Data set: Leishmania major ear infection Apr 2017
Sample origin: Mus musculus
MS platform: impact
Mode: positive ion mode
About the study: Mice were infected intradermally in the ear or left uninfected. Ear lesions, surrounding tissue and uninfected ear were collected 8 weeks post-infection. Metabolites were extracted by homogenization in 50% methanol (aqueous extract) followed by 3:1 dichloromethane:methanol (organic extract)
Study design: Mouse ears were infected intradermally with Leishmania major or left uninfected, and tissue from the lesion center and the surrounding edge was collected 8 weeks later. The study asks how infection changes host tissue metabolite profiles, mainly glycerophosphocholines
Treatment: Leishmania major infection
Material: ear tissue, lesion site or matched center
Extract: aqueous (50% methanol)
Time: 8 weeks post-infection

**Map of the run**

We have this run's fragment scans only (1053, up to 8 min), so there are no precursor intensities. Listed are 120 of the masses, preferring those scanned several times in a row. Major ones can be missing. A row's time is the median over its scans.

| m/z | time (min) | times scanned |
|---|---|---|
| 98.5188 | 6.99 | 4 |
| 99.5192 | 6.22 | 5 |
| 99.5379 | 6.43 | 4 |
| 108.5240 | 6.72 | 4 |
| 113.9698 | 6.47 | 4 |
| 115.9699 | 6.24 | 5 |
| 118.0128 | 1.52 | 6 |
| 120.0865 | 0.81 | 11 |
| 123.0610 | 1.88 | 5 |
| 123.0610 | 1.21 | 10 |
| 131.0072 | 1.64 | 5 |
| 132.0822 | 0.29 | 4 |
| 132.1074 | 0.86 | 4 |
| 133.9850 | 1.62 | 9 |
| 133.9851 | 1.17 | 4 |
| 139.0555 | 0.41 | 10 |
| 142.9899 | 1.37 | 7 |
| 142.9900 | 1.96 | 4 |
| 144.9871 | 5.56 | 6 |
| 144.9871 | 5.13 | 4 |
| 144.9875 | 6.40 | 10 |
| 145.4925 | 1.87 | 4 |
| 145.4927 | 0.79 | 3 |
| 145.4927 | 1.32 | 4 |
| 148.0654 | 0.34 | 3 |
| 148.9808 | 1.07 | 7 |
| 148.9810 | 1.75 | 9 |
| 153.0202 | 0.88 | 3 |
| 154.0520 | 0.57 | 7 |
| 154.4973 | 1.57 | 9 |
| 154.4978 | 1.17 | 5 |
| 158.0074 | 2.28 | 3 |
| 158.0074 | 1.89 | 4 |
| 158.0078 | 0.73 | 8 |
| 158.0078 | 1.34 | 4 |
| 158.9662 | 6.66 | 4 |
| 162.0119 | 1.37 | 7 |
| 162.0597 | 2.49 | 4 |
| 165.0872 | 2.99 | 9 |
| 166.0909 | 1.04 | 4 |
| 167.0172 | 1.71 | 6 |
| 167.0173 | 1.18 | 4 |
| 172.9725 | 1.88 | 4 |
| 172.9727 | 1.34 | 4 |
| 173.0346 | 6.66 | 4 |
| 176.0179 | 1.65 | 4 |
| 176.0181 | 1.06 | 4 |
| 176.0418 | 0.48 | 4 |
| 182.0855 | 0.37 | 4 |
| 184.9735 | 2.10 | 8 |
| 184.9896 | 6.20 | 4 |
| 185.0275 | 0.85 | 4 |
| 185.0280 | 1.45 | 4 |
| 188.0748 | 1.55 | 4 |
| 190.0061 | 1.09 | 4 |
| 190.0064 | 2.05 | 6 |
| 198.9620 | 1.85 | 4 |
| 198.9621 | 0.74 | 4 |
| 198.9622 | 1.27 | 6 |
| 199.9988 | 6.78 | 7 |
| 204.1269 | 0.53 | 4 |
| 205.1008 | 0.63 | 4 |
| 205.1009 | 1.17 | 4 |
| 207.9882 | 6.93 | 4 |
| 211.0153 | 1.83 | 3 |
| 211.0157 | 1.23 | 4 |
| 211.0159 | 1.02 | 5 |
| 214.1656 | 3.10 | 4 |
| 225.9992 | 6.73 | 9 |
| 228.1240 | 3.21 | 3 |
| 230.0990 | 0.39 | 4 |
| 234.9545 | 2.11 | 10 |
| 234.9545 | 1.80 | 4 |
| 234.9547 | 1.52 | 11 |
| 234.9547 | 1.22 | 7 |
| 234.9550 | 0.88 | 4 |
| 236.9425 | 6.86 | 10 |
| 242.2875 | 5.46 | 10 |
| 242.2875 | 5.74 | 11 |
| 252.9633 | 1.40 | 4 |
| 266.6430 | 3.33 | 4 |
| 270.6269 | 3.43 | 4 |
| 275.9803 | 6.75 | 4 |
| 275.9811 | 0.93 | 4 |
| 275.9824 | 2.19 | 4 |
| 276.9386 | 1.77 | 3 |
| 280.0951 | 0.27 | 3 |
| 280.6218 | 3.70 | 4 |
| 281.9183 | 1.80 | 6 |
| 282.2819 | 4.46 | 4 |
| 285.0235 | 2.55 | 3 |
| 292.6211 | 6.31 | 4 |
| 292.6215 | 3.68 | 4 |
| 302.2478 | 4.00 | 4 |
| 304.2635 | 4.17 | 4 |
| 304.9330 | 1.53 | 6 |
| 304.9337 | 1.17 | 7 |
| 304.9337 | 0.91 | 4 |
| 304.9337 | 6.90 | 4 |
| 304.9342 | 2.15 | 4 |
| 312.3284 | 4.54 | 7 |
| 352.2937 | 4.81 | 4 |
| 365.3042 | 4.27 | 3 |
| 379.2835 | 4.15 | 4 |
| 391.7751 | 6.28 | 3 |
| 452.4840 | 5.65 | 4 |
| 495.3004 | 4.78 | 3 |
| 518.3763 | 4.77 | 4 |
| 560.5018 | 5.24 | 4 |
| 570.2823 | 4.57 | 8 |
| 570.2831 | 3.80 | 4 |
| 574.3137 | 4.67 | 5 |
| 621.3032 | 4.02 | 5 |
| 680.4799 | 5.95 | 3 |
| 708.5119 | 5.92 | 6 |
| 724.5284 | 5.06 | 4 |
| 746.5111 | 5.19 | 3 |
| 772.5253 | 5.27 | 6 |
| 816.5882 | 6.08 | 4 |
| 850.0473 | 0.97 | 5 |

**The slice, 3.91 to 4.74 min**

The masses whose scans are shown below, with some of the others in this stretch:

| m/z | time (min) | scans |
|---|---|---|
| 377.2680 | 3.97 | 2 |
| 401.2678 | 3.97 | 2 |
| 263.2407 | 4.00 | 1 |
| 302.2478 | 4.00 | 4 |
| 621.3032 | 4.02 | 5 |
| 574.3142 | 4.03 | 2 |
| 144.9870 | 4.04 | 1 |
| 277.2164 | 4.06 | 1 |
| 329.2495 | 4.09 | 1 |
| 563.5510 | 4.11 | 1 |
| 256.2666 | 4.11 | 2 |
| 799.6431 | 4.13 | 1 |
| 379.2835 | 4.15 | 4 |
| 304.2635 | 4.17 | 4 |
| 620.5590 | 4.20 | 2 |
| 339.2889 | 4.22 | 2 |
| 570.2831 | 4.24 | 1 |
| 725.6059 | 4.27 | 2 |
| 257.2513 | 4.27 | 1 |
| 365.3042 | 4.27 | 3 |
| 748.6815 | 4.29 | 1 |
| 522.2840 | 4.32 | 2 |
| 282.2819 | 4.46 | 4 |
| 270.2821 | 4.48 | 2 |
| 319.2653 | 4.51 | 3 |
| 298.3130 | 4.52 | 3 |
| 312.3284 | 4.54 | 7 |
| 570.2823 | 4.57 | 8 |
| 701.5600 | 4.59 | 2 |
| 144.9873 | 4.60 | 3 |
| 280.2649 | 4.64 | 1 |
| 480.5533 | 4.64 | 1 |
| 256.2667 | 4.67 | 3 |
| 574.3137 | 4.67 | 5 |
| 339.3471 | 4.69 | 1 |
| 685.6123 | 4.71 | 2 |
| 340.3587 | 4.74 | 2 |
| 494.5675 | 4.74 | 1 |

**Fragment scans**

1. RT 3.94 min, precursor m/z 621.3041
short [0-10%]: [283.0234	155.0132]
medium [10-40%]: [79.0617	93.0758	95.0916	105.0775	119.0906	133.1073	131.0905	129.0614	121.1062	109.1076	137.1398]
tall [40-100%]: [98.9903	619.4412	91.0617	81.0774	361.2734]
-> Best ion formula, uncertain: C29H50O12P+. The call may need more than this one scan. Some main peaks are unassigned, so the spectrum may be mixed.

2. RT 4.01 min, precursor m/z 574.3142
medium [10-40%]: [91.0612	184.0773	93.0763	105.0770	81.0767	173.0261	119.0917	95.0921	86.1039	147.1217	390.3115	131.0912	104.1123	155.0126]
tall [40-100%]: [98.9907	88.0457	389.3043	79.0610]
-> Best ion formula, uncertain: C28H49NO9P+. Some main peaks are unassigned, so the spectrum may be mixed.

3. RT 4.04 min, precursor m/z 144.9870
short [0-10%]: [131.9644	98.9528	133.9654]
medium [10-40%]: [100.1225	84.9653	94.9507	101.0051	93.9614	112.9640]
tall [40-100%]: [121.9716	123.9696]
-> Likely inorganic or metal-containing ion.

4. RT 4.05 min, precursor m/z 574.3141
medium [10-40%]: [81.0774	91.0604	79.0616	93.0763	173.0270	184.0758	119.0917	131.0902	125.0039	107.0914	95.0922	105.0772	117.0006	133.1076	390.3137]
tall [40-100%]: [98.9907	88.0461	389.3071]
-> Best ion formula, uncertain: C28H49NO9P+.

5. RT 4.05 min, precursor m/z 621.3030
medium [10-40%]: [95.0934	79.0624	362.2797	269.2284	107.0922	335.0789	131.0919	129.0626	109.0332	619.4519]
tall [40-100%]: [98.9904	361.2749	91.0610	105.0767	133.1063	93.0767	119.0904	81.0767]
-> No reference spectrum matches. No formula scored well.

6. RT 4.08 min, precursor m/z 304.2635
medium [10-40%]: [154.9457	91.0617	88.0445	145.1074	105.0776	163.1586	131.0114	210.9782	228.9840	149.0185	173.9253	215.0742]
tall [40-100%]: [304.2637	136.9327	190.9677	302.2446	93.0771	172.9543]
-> Best ion formula, uncertain: C20H34NO+. This scan alone may not settle the call. Some main peaks are unassigned, so the spectrum may be mixed.

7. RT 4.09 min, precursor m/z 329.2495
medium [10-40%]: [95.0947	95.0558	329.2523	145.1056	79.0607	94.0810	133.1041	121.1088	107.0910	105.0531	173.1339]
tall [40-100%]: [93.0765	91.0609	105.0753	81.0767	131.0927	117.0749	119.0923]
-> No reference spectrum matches. No formula scored well. Fragments with one fitting formula: 173.1339 C13H17+.

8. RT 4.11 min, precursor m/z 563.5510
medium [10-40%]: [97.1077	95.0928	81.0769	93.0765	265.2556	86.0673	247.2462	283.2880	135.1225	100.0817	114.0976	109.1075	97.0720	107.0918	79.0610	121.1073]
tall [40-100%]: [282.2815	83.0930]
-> Composition C36H71N2O2+; not identified further. Some main peaks are unassigned, so the spectrum may be mixed.

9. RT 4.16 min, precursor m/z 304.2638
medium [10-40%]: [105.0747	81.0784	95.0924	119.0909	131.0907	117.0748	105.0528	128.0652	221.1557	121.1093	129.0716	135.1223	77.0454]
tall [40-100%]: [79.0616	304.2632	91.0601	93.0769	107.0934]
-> Best ion formula, uncertain: C20H34NO+. This scan alone may not settle the call. Some main peaks are unassigned, so the spectrum may be mixed.

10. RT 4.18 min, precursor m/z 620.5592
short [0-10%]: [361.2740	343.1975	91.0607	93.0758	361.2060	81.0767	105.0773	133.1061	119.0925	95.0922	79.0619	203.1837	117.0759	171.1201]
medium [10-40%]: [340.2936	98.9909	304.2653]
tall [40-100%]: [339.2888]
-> Best ion formula, uncertain: C39H74NO4+.
Assigned peaks: 304.2653 C20H34NO+; 339.2888 C21H39O3+

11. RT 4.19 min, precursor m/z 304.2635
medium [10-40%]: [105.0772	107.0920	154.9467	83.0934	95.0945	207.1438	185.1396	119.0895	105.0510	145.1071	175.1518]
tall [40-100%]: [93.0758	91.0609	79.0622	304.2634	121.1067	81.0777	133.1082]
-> Best ion formula, uncertain: C20H34NO+. This scan alone may not settle the call. Some main peaks are unassigned, so the spectrum may be mixed.

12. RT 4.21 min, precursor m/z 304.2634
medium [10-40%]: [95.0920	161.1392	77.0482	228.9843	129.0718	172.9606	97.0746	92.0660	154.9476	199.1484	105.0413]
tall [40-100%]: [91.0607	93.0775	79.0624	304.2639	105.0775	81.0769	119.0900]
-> Best ion formula, uncertain: C20H34NO+. This scan alone may not settle the call. Some main peaks are unassigned, so the spectrum may be mixed.

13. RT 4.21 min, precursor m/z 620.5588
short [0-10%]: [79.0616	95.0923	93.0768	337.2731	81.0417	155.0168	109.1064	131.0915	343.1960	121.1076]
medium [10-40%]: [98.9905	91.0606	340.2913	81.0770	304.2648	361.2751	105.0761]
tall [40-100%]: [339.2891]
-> Best ion formula, uncertain: C39H74NO4+.
Assigned peaks: 304.2648 C20H34NO+; 337.2731 C21H37O3+; 339.2891 C21H39O3+

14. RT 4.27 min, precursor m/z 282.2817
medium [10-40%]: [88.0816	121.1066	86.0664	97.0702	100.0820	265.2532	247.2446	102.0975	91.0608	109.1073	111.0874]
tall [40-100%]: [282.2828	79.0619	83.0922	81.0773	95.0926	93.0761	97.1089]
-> Best ion formula, uncertain: C18H36NO+. May be an in-source fragment. Some main peaks are unassigned, so the spectrum may be mixed.

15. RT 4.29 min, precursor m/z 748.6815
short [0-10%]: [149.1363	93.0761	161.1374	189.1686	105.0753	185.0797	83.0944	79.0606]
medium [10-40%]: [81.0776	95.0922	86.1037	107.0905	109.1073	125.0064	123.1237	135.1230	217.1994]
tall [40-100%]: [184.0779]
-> Best ion formula, uncertain: C47H90NO5+.

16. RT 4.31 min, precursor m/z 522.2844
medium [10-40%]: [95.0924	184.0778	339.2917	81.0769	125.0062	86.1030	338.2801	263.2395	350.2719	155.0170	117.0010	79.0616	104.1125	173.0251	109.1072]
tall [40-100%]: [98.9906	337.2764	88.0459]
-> Best ion formula, uncertain: C24H45NO9P+. Some main peaks are unassigned, so the spectrum may be mixed.

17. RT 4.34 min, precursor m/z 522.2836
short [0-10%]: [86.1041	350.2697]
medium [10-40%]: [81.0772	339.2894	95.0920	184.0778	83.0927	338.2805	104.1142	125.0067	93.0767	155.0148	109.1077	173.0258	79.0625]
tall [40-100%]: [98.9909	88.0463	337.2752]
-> Best ion formula, uncertain: C24H45NO9P+. Some main peaks are unassigned, so the spectrum may be mixed.

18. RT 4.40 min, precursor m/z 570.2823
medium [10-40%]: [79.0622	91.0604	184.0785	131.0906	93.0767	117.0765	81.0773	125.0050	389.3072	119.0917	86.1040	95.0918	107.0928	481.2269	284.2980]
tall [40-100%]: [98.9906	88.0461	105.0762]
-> Best ion formula, uncertain: C28H45NO9P+. The call may need more than this one scan. Some main peaks are unassigned, so the spectrum may be mixed.

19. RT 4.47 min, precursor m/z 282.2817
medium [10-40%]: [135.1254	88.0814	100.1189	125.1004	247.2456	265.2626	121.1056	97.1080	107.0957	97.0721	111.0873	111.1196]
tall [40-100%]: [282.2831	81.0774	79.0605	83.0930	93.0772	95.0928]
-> Best ion formula, uncertain: C18H36NO+. This scan alone may not settle the call. Some main peaks are unassigned, so the spectrum may be mixed.

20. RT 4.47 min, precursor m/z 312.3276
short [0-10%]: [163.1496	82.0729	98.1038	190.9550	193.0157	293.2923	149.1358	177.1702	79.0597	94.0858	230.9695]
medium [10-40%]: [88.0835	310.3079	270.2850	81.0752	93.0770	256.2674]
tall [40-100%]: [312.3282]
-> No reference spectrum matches. No formula scored well. Neutral losses: C4H8 to 256.2674.

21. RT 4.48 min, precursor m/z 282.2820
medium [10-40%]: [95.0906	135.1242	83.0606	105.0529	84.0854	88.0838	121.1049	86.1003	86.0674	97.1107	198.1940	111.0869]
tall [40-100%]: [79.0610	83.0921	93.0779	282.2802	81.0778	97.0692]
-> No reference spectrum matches. No formula scored well.

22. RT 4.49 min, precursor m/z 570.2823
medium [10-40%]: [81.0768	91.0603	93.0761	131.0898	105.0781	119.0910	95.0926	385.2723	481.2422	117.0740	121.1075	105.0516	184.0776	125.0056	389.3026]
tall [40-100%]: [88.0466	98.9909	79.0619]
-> Best ion formula, uncertain: C28H45NO9P+. The call may need more than this one scan. Some main peaks are unassigned, so the spectrum may be mixed.

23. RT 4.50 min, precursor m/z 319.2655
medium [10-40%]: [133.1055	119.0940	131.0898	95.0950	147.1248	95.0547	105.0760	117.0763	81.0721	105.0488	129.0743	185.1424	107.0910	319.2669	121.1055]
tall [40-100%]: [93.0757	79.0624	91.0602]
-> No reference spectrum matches. No formula scored well.

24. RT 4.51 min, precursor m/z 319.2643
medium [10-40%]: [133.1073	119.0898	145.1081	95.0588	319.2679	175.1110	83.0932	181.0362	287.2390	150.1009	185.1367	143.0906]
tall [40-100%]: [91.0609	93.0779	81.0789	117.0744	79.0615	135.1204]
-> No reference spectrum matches. No formula scored well. Neutral losses: CH4O to 287.2390.

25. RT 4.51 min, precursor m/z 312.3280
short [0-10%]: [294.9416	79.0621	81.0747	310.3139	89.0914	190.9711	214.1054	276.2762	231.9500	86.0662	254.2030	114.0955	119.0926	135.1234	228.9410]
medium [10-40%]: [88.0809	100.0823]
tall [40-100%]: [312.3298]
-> Best ion formula, uncertain: C20H42NO+. The call may need more than this one scan.

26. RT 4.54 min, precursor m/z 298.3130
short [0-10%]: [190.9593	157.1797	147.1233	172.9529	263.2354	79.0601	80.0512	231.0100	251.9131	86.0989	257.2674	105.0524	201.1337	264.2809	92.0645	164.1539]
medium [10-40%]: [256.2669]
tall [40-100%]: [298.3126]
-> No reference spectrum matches. No formula scored well. Neutral losses: C3H6 to 256.2669. Fragments with one fitting formula: 80.0512 C5H6N+.

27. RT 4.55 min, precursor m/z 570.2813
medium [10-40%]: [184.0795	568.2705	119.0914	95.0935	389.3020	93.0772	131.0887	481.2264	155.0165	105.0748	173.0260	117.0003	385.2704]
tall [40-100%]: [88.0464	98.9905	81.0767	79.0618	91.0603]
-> Best ion formula, uncertain: C28H45NO9P+. The call may need more than this one scan.

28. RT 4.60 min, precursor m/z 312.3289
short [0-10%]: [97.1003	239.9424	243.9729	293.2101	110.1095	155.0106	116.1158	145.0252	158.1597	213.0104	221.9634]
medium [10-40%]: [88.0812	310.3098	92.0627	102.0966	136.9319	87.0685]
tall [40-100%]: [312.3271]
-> Best ion formula, uncertain: C20H42NO+. The call may need more than this one scan.

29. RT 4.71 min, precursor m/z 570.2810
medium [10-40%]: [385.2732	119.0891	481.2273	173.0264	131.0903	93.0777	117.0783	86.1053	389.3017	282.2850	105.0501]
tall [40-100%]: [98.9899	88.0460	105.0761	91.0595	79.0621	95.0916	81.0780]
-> Best ion formula, uncertain: C28H45NO9P+.

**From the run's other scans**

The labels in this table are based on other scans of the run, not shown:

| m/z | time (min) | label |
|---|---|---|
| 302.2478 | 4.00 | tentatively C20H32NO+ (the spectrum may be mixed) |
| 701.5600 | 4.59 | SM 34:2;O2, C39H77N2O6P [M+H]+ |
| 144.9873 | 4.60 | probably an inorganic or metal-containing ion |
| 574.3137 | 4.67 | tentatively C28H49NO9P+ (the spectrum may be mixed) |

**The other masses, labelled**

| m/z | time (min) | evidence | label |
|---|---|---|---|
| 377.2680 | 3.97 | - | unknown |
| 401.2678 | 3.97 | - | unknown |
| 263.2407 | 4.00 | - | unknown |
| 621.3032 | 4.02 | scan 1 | tentatively C29H50O12P+ (the spectrum may be mixed) |
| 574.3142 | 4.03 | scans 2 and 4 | tentatively C28H49NO9P+ (the spectrum may be mixed) |
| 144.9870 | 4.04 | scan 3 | probably an inorganic or metal-containing ion |
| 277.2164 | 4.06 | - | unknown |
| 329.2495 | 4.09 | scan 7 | unknown |
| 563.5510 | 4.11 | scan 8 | probably C36H71N2O2+ (the spectrum may be mixed) |
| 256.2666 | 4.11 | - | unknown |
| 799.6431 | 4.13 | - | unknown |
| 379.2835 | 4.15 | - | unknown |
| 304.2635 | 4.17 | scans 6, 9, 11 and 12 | tentatively C20H34NO+ (the spectrum may be mixed) |
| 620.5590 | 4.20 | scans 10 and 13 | tentatively C39H74NO4+ |
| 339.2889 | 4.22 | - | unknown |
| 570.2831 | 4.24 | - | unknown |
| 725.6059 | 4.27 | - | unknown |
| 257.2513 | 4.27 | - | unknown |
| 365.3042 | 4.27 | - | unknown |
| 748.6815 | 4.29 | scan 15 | tentatively C47H90NO5+ |
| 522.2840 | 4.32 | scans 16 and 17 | tentatively C24H45NO9P+ (the spectrum may be mixed) |
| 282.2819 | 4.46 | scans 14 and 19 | tentatively C18H36NO+ (the spectrum may be mixed) |
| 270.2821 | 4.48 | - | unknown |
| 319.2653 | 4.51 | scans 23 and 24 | unknown |
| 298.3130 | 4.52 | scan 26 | unknown |
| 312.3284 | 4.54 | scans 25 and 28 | tentatively C20H42NO+ |
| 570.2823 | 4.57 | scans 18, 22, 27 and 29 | tentatively C28H45NO9P+ (the spectrum may be mixed) |
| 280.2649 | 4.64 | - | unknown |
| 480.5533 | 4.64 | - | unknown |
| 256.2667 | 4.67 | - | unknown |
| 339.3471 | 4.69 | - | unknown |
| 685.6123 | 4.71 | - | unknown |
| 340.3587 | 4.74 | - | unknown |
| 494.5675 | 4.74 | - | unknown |